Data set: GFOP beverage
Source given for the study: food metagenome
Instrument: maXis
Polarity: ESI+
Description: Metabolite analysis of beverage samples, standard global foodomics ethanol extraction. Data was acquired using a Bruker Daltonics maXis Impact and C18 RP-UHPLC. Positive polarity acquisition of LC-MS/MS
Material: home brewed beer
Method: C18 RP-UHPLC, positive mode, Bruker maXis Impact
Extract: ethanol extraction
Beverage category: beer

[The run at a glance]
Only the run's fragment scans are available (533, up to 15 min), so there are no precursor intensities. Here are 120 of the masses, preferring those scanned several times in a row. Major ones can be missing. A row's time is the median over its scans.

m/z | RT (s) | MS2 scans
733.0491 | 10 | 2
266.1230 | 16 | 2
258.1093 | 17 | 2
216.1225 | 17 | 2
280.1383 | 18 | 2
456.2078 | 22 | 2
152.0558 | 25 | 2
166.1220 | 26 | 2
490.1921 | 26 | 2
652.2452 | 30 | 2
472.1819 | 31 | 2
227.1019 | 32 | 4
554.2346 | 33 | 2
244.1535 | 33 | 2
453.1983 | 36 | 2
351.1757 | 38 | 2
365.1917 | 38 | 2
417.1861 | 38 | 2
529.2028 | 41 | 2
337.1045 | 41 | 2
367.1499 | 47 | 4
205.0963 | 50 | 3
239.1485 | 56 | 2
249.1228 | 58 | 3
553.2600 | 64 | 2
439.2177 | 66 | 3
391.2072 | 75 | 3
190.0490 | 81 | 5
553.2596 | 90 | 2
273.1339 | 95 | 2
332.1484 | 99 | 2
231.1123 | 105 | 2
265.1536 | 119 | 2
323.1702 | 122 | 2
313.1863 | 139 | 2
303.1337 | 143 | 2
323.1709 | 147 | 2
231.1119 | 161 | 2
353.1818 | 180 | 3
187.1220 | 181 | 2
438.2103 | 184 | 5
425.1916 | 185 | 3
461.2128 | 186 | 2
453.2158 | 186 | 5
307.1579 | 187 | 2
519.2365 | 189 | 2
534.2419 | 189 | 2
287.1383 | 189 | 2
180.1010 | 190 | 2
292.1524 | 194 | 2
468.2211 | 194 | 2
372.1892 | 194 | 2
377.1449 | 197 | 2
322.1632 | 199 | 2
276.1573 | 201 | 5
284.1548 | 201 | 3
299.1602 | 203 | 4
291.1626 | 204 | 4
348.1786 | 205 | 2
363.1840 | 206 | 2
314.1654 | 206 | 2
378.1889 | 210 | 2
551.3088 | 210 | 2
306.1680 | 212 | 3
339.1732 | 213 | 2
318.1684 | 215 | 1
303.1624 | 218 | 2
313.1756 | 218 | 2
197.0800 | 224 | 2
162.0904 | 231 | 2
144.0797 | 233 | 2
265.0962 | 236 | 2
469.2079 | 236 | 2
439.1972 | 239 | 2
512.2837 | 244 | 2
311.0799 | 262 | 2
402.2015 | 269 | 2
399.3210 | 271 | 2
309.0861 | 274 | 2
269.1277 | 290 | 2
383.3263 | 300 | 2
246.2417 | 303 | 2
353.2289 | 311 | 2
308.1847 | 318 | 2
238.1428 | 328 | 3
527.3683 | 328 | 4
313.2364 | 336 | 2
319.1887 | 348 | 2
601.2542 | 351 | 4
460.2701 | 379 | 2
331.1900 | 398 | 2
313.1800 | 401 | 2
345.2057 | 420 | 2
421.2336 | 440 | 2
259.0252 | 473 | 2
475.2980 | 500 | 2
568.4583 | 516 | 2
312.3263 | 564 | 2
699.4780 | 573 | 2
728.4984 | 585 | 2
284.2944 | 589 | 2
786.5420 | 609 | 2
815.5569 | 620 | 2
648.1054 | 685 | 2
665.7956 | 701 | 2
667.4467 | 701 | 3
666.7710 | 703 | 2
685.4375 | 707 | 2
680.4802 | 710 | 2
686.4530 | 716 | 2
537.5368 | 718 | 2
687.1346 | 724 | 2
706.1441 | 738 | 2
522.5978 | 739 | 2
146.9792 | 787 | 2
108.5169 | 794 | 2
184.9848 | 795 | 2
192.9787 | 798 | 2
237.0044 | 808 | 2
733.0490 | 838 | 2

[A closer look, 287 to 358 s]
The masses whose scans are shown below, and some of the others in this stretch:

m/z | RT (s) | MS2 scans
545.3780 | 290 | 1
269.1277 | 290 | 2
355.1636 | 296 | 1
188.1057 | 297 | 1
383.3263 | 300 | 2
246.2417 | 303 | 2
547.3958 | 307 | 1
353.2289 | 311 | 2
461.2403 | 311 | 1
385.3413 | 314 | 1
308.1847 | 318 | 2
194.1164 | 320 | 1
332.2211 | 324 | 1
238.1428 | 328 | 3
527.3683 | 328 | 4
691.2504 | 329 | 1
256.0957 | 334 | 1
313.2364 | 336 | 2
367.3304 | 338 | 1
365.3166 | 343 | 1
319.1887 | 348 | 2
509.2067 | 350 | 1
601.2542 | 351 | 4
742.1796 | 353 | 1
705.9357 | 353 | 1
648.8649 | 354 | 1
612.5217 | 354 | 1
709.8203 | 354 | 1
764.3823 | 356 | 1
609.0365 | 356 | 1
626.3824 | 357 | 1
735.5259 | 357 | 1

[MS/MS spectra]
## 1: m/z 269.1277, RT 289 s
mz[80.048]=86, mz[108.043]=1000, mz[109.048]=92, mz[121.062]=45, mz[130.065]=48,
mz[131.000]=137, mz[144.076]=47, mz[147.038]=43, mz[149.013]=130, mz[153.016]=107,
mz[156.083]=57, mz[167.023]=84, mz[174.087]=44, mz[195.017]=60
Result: Best ion formula, uncertain: C16H17N2O2+. Estimated probability 0.73.

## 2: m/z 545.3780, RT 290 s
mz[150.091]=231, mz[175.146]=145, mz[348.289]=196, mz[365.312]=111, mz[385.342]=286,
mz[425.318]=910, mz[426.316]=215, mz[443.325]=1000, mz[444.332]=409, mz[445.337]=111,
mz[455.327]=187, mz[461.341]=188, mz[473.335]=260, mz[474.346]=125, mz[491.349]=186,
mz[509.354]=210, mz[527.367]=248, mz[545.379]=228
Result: Tentative formulas, best first: C28H53N2O8+ 0.48. Precursor loses H2O to 527.367, 2 H2O to 509.354, C6H12O6 to 365.312. Small ions: 150.091 C9H12NO+.

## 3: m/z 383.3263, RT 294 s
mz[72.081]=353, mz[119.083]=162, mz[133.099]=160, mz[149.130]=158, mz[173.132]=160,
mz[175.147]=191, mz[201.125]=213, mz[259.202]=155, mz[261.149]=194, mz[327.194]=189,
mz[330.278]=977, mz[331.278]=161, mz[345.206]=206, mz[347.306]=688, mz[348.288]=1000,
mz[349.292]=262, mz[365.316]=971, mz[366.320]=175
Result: C22H43N2O3+; most likely C22H42N2O3 as [M+H]+. No structure assigned. Estimated probability 0.96.

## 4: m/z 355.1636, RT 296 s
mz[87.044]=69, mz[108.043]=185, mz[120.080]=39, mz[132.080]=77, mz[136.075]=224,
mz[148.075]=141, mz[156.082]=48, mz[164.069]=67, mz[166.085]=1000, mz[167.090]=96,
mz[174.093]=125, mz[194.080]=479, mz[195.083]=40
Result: C20H23N2O4+; most likely C20H22N2O4 as [M+H]+. No structure assigned. Estimated probability 0.91.

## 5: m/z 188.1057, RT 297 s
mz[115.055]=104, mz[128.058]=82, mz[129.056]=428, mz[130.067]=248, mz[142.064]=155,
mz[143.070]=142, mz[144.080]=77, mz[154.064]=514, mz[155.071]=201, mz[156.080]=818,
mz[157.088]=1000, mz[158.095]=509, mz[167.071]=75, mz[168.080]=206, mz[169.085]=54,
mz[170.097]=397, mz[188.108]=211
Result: C12H14NO+; most likely C12H13NO as [M+H]+. No structure assigned. Estimated probability 0.99.

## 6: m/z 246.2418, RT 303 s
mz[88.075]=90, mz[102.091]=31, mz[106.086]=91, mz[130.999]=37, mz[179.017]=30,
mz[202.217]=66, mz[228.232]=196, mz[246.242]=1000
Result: Composition C14H32NO2+; not identified further. Estimated probability 1.00.

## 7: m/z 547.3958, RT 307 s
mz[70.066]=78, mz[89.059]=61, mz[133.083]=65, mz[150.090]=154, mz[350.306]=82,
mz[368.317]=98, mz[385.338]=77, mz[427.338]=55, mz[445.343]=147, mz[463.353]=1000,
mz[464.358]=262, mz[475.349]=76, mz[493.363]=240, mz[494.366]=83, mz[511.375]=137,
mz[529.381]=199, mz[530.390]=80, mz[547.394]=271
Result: C28H55N2O8+; most likely C28H54N2O8 as [M+H]+. No structure assigned. Estimated probability 0.90.

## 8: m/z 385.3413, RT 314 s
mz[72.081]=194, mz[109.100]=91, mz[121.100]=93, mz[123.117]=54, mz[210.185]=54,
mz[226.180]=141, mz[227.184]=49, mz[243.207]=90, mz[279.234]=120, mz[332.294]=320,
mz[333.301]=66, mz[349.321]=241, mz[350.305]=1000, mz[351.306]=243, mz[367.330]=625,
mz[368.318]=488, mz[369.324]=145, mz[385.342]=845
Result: C22H45N2O3+; most likely C22H44N2O3 as [M+H]+. No structure assigned. Estimated probability 0.99.

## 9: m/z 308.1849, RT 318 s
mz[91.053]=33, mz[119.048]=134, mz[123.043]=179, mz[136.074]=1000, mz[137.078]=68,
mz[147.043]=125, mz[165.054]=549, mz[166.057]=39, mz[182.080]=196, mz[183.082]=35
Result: Putatively Tyr-C8:0 (C17H25NO4, [M+H]+): C(=O)(CCCCCCC)NC(Cc1ccc(O)cc1)C(=O)O

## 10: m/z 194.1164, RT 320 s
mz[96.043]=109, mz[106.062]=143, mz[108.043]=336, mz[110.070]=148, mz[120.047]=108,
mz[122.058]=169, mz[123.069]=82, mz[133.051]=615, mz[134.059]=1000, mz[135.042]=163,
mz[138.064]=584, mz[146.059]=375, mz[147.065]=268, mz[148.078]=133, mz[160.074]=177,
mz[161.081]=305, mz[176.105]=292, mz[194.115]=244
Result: Precursor loses H2O to 176.105, C3H9N to 135.042.

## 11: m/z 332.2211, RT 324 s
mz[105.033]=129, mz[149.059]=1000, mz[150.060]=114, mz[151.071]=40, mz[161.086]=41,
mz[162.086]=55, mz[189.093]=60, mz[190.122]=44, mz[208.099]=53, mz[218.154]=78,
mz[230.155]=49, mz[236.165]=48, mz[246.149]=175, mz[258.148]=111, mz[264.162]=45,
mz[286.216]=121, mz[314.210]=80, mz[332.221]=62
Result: Composition C20H30NO3+; not identified further. Estimated probability 0.92.

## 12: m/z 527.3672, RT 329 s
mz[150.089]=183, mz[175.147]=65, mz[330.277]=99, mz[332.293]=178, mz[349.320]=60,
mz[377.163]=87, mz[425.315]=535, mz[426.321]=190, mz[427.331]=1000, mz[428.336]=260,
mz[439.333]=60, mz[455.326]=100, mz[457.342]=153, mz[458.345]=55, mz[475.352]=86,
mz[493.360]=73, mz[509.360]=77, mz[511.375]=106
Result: C28H51N2O7+; most likely C28H50N2O7 as [M+H]+. No structure assigned. A better scan would help confirm this. Estimated probability 0.79.

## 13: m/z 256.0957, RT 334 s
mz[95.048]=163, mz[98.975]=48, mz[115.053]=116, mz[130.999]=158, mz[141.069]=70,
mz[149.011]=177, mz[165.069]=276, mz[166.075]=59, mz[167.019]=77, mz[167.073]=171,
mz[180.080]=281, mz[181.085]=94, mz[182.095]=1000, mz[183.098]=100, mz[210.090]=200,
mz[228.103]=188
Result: C15H14NO3+; most likely C15H13NO3 as [M+H]+. No structure assigned. Estimated probability 0.95.
Ranked candidates for C15H13NO3 [M+H]+: 0.36 O=Cc1ccc2n1C(Cc1ccccc1)C(=O)OC2; 0.04 O=C(O)Cc1cc2c([nH]1)C(=O)c1ccccc1CC2; 0.60 none of these

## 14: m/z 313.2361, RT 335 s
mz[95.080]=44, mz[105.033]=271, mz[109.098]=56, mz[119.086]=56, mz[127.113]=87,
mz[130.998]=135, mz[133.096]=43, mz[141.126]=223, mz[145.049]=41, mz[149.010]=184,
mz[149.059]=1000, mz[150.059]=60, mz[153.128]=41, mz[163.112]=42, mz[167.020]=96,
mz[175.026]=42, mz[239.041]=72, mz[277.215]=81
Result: Best ion formula, uncertain: C18H33O4+. This spectrum alone may not be enough to confirm it. Estimated probability 0.72.

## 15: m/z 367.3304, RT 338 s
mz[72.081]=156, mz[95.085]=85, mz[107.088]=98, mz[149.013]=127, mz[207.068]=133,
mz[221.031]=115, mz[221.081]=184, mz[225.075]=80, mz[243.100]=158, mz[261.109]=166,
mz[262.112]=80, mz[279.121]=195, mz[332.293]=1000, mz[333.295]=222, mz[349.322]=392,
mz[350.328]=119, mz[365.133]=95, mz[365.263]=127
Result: Composition C22H43N2O2+; not identified further.

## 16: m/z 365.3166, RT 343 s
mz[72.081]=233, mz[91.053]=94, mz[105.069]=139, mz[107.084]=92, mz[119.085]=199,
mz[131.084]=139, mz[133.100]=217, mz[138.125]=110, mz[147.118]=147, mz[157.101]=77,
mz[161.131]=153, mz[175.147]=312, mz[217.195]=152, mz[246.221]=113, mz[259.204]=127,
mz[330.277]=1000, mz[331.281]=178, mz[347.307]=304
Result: Tentatively the lipid FA 18:3;O amide of putrescine (C22H40N2O2, [M+H]+). Estimated probability 0.85.

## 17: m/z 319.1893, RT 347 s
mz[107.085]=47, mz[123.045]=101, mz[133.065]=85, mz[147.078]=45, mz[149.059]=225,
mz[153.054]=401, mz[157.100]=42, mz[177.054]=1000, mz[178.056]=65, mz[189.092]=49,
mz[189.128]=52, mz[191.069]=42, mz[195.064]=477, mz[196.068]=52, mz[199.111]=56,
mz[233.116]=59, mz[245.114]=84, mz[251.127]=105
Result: C19H27O4+; most likely C19H26O4 as [M+H]+. No structure assigned. Estimated probability 0.93.

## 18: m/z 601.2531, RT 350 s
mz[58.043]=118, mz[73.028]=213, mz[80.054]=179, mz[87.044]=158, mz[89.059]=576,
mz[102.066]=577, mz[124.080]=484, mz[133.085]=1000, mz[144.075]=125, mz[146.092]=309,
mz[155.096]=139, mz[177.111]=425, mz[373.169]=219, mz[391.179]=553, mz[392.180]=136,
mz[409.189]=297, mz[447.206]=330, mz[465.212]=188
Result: Small ions: 144.075 C5H10N3O2+, 89.059 C4H9O2+, 87.044 C4H7O2+, 73.028 C3H5O2+. Possible markers: 89.059 (polyethylene glycol unit).

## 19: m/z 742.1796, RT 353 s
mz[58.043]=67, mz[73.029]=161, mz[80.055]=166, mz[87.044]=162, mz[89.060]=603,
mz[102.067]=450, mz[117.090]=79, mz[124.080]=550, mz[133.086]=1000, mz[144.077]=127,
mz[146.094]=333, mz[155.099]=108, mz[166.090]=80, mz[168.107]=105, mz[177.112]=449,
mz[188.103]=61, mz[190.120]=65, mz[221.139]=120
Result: Small ions: 89.060 C4H9O2+, 87.044 C4H7O2+, 73.029 C3H5O2+. Possible markers: 89.060 (polyethylene glycol unit).

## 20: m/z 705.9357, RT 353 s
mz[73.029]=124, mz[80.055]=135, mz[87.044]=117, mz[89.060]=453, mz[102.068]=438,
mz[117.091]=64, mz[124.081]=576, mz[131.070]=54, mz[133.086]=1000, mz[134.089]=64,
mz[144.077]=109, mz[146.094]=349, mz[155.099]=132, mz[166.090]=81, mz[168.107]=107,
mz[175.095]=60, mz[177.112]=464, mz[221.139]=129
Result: Small ions: 117.091 C6H13O2+, 89.060 C4H9O2+, 87.044 C4H7O2+, 73.029 C3H5O2+. Possible markers: 89.060 (polyethylene glycol unit).

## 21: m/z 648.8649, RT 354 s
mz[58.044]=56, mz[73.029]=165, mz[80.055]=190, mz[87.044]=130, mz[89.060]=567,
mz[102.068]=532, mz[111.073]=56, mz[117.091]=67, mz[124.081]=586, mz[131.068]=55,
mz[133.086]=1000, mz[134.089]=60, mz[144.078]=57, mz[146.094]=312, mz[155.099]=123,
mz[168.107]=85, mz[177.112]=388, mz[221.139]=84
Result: Small ions: 89.060 C4H9O2+, 87.044 C4H7O2+, 73.029 C3H5O2+. Possible markers: 89.060 (polyethylene glycol unit).

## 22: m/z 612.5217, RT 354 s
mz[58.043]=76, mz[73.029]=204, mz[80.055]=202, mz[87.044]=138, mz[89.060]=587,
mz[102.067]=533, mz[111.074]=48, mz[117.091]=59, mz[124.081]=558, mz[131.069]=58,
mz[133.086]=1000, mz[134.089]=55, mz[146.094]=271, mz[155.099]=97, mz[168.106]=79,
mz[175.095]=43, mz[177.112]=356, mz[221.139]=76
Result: Small ions: 117.091 C6H13O2+, 89.060 C4H9O2+, 87.044 C4H7O2+, 73.029 C3H5O2+. Possible markers: 89.060 (polyethylene glycol unit).

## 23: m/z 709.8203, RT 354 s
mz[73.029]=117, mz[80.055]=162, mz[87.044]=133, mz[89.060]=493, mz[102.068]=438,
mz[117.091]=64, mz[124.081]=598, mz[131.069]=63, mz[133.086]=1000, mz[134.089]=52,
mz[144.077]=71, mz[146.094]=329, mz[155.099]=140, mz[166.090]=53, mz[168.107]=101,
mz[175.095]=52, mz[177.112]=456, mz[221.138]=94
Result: Small ions: 89.060 C4H9O2+, 87.044 C4H7O2+, 73.029 C3H5O2+. Possible markers: 89.060 (polyethylene glycol unit).

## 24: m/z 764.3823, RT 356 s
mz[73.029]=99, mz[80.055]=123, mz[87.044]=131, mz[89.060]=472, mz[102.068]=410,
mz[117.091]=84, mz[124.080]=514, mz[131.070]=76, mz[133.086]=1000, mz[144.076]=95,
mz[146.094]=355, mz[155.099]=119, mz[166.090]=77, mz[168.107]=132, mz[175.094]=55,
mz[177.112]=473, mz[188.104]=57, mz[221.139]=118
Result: Small ions: 117.091 C6H13O2+, 89.060 C4H9O2+, 87.044 C4H7O2+, 73.029 C3H5O2+. Possible markers: 89.060 (polyethylene glycol unit).

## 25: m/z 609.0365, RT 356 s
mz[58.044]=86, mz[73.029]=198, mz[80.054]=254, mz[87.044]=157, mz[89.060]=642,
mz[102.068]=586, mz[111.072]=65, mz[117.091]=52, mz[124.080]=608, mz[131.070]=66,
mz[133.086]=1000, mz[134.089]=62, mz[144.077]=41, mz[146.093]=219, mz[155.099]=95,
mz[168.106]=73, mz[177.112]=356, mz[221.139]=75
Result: Small ions: 133.086 C6H13O3+, 89.060 C4H9O2+, 87.044 C4H7O2+, 73.029 C3H5O2+. Possible markers: 133.086 (polyethylene glycol unit), 89.060 (polyethylene glycol unit).

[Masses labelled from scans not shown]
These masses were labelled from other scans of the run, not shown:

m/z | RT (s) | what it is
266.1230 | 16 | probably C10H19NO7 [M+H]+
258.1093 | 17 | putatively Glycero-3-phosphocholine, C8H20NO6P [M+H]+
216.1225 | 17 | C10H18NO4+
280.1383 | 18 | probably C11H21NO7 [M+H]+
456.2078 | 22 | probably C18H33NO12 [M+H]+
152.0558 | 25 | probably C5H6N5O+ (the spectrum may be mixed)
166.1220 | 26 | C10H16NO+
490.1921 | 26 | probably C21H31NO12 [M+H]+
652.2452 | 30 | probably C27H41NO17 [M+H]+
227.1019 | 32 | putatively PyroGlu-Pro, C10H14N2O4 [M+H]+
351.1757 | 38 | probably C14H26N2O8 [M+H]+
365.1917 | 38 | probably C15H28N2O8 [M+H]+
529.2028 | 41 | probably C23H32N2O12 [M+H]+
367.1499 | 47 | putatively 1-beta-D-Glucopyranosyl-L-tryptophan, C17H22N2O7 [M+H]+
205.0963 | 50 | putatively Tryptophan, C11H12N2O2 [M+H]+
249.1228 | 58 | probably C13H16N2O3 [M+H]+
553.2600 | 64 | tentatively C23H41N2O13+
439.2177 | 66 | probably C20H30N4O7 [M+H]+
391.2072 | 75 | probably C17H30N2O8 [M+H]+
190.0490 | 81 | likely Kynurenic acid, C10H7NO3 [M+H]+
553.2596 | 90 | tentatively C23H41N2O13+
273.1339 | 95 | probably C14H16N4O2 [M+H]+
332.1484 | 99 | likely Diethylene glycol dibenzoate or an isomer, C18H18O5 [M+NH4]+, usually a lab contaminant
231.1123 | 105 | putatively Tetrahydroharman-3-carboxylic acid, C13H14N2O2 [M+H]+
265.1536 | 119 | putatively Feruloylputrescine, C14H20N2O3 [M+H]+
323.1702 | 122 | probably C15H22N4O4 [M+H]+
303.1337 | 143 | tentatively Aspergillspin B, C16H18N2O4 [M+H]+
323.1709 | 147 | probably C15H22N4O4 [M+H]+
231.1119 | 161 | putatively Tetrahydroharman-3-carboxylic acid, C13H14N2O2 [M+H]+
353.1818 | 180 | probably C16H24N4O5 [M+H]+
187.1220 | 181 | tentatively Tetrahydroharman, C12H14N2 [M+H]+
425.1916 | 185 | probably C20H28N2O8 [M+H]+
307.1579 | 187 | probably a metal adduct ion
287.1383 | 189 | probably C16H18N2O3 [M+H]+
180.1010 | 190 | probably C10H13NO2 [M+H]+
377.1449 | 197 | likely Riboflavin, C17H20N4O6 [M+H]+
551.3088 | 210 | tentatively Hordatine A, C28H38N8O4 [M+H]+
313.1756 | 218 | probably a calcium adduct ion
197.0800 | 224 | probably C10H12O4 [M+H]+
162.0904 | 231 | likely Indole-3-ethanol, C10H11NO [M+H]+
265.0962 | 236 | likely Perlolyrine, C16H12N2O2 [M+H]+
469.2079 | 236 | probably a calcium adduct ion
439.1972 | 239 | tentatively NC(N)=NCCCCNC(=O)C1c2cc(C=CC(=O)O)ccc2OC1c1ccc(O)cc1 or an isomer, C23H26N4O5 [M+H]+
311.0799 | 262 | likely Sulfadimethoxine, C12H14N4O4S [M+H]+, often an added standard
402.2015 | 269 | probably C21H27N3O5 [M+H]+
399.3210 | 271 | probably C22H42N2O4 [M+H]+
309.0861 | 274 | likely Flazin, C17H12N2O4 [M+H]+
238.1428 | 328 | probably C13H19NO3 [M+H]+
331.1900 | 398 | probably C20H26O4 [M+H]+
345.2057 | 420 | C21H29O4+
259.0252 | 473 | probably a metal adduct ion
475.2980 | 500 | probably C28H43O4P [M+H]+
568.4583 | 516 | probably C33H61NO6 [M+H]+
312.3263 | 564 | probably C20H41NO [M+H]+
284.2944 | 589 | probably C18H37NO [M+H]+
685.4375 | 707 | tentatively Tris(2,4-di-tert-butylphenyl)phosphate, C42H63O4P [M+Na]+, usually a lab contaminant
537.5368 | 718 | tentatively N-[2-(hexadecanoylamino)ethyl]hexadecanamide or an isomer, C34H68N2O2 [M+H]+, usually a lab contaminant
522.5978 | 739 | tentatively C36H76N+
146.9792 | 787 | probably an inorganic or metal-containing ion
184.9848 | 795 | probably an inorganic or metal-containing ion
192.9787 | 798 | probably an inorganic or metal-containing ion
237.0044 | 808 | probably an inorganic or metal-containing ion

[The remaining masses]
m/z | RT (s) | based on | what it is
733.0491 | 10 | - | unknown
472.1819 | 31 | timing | probably [M+H-H2O]+ of the molecule that gives 490.1921 (C21H31NO12)
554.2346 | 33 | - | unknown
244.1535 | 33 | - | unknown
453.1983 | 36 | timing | probably [2M+H]+ of the molecule that gives 227.1019 (putatively PyroGlu-Pro)
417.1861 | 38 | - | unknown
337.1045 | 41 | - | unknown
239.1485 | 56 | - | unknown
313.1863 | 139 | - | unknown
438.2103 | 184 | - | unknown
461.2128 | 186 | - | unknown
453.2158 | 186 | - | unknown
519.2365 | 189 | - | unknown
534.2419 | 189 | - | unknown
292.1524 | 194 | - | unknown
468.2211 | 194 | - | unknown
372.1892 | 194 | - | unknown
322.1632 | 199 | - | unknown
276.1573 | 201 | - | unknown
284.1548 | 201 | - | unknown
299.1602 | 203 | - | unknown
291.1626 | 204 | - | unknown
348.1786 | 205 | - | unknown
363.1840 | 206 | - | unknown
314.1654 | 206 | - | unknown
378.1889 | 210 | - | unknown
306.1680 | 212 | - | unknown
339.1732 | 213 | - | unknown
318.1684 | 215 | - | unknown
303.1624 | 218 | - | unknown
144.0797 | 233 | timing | probably [M+H-H2O]+ of the molecule that gives 162.0904 (likely Indole-3-ethanol)
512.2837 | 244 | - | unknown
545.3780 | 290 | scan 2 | unknown
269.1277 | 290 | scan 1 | tentatively C16H17N2O2+
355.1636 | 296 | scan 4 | probably C20H22N2O4 [M+H]+
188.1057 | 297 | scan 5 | probably C12H13NO [M+H]+
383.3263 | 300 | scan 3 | probably C22H42N2O3 [M+H]+
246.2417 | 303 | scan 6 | C14H32NO2+
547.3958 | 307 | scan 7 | probably C28H54N2O8 [M+H]+
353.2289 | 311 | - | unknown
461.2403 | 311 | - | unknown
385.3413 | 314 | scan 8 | probably C22H44N2O3 [M+H]+
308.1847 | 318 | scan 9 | putatively Tyr-C8:0, C17H25NO4 [M+H]+
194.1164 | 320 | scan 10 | unknown
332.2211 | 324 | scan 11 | C20H30NO3+
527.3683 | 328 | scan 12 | probably C28H50N2O7 [M+H]+
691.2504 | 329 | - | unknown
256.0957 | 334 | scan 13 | probably C15H13NO3 [M+H]+
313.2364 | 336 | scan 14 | tentatively C18H33O4+
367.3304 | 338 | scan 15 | probably C22H43N2O2+
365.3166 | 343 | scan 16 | tentatively FA 18:3;O amide of putrescine, C22H40N2O2 [M+H]+
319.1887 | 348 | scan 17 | probably C19H26O4 [M+H]+
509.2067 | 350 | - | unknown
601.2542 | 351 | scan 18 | unknown
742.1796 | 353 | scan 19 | unknown
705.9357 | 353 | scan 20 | unknown
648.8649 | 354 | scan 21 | unknown
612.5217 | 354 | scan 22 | unknown
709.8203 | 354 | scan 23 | unknown
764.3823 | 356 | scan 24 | unknown
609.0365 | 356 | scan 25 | unknown
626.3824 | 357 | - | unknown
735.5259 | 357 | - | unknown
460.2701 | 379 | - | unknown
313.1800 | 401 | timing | probably [M+H-H2O]+ of the molecule that gives 331.1900 (C20H26O4)
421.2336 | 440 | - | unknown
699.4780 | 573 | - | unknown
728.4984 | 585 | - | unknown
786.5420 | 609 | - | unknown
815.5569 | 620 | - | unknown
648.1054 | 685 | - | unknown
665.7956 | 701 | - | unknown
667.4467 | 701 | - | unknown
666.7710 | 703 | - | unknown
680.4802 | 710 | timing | probably [M+NH4]+ of the molecule that gives 685.4375 (tentatively Tris(2,4-di-tert-butylphenyl)phosphate), usually a lab contaminant
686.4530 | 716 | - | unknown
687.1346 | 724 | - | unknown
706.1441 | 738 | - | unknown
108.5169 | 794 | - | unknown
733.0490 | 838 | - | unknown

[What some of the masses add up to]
- At 26 s, 2 masses probably come from one molecule, C21H31NO12: 490.1921 [M+H]+ and 472.1819 [M+H-H2O]+.
- At 32 s, 2 masses probably come from one molecule, putatively PyroGlu-Pro (C10H14N2O4): 227.1019 [M+H]+ and 453.1983 [2M+H]+.
- At 231 s, 2 masses probably come from one molecule, likely Indole-3-ethanol (C10H11NO): 162.0904 [M+H]+ and 144.0797 [M+H-H2O]+.
- At 398 s, 2 masses probably come from one molecule, C20H26O4: 331.1900 [M+H]+ and 313.1800 [M+H-H2O]+.
- At 707 s, 2 masses probably come from one molecule, tentatively Tris(2,4-di-tert-butylphenyl)phosphate (C42H63O4P), usually a lab contaminant: 685.4375 [M+Na]+ and 680.4802 [M+NH4]+.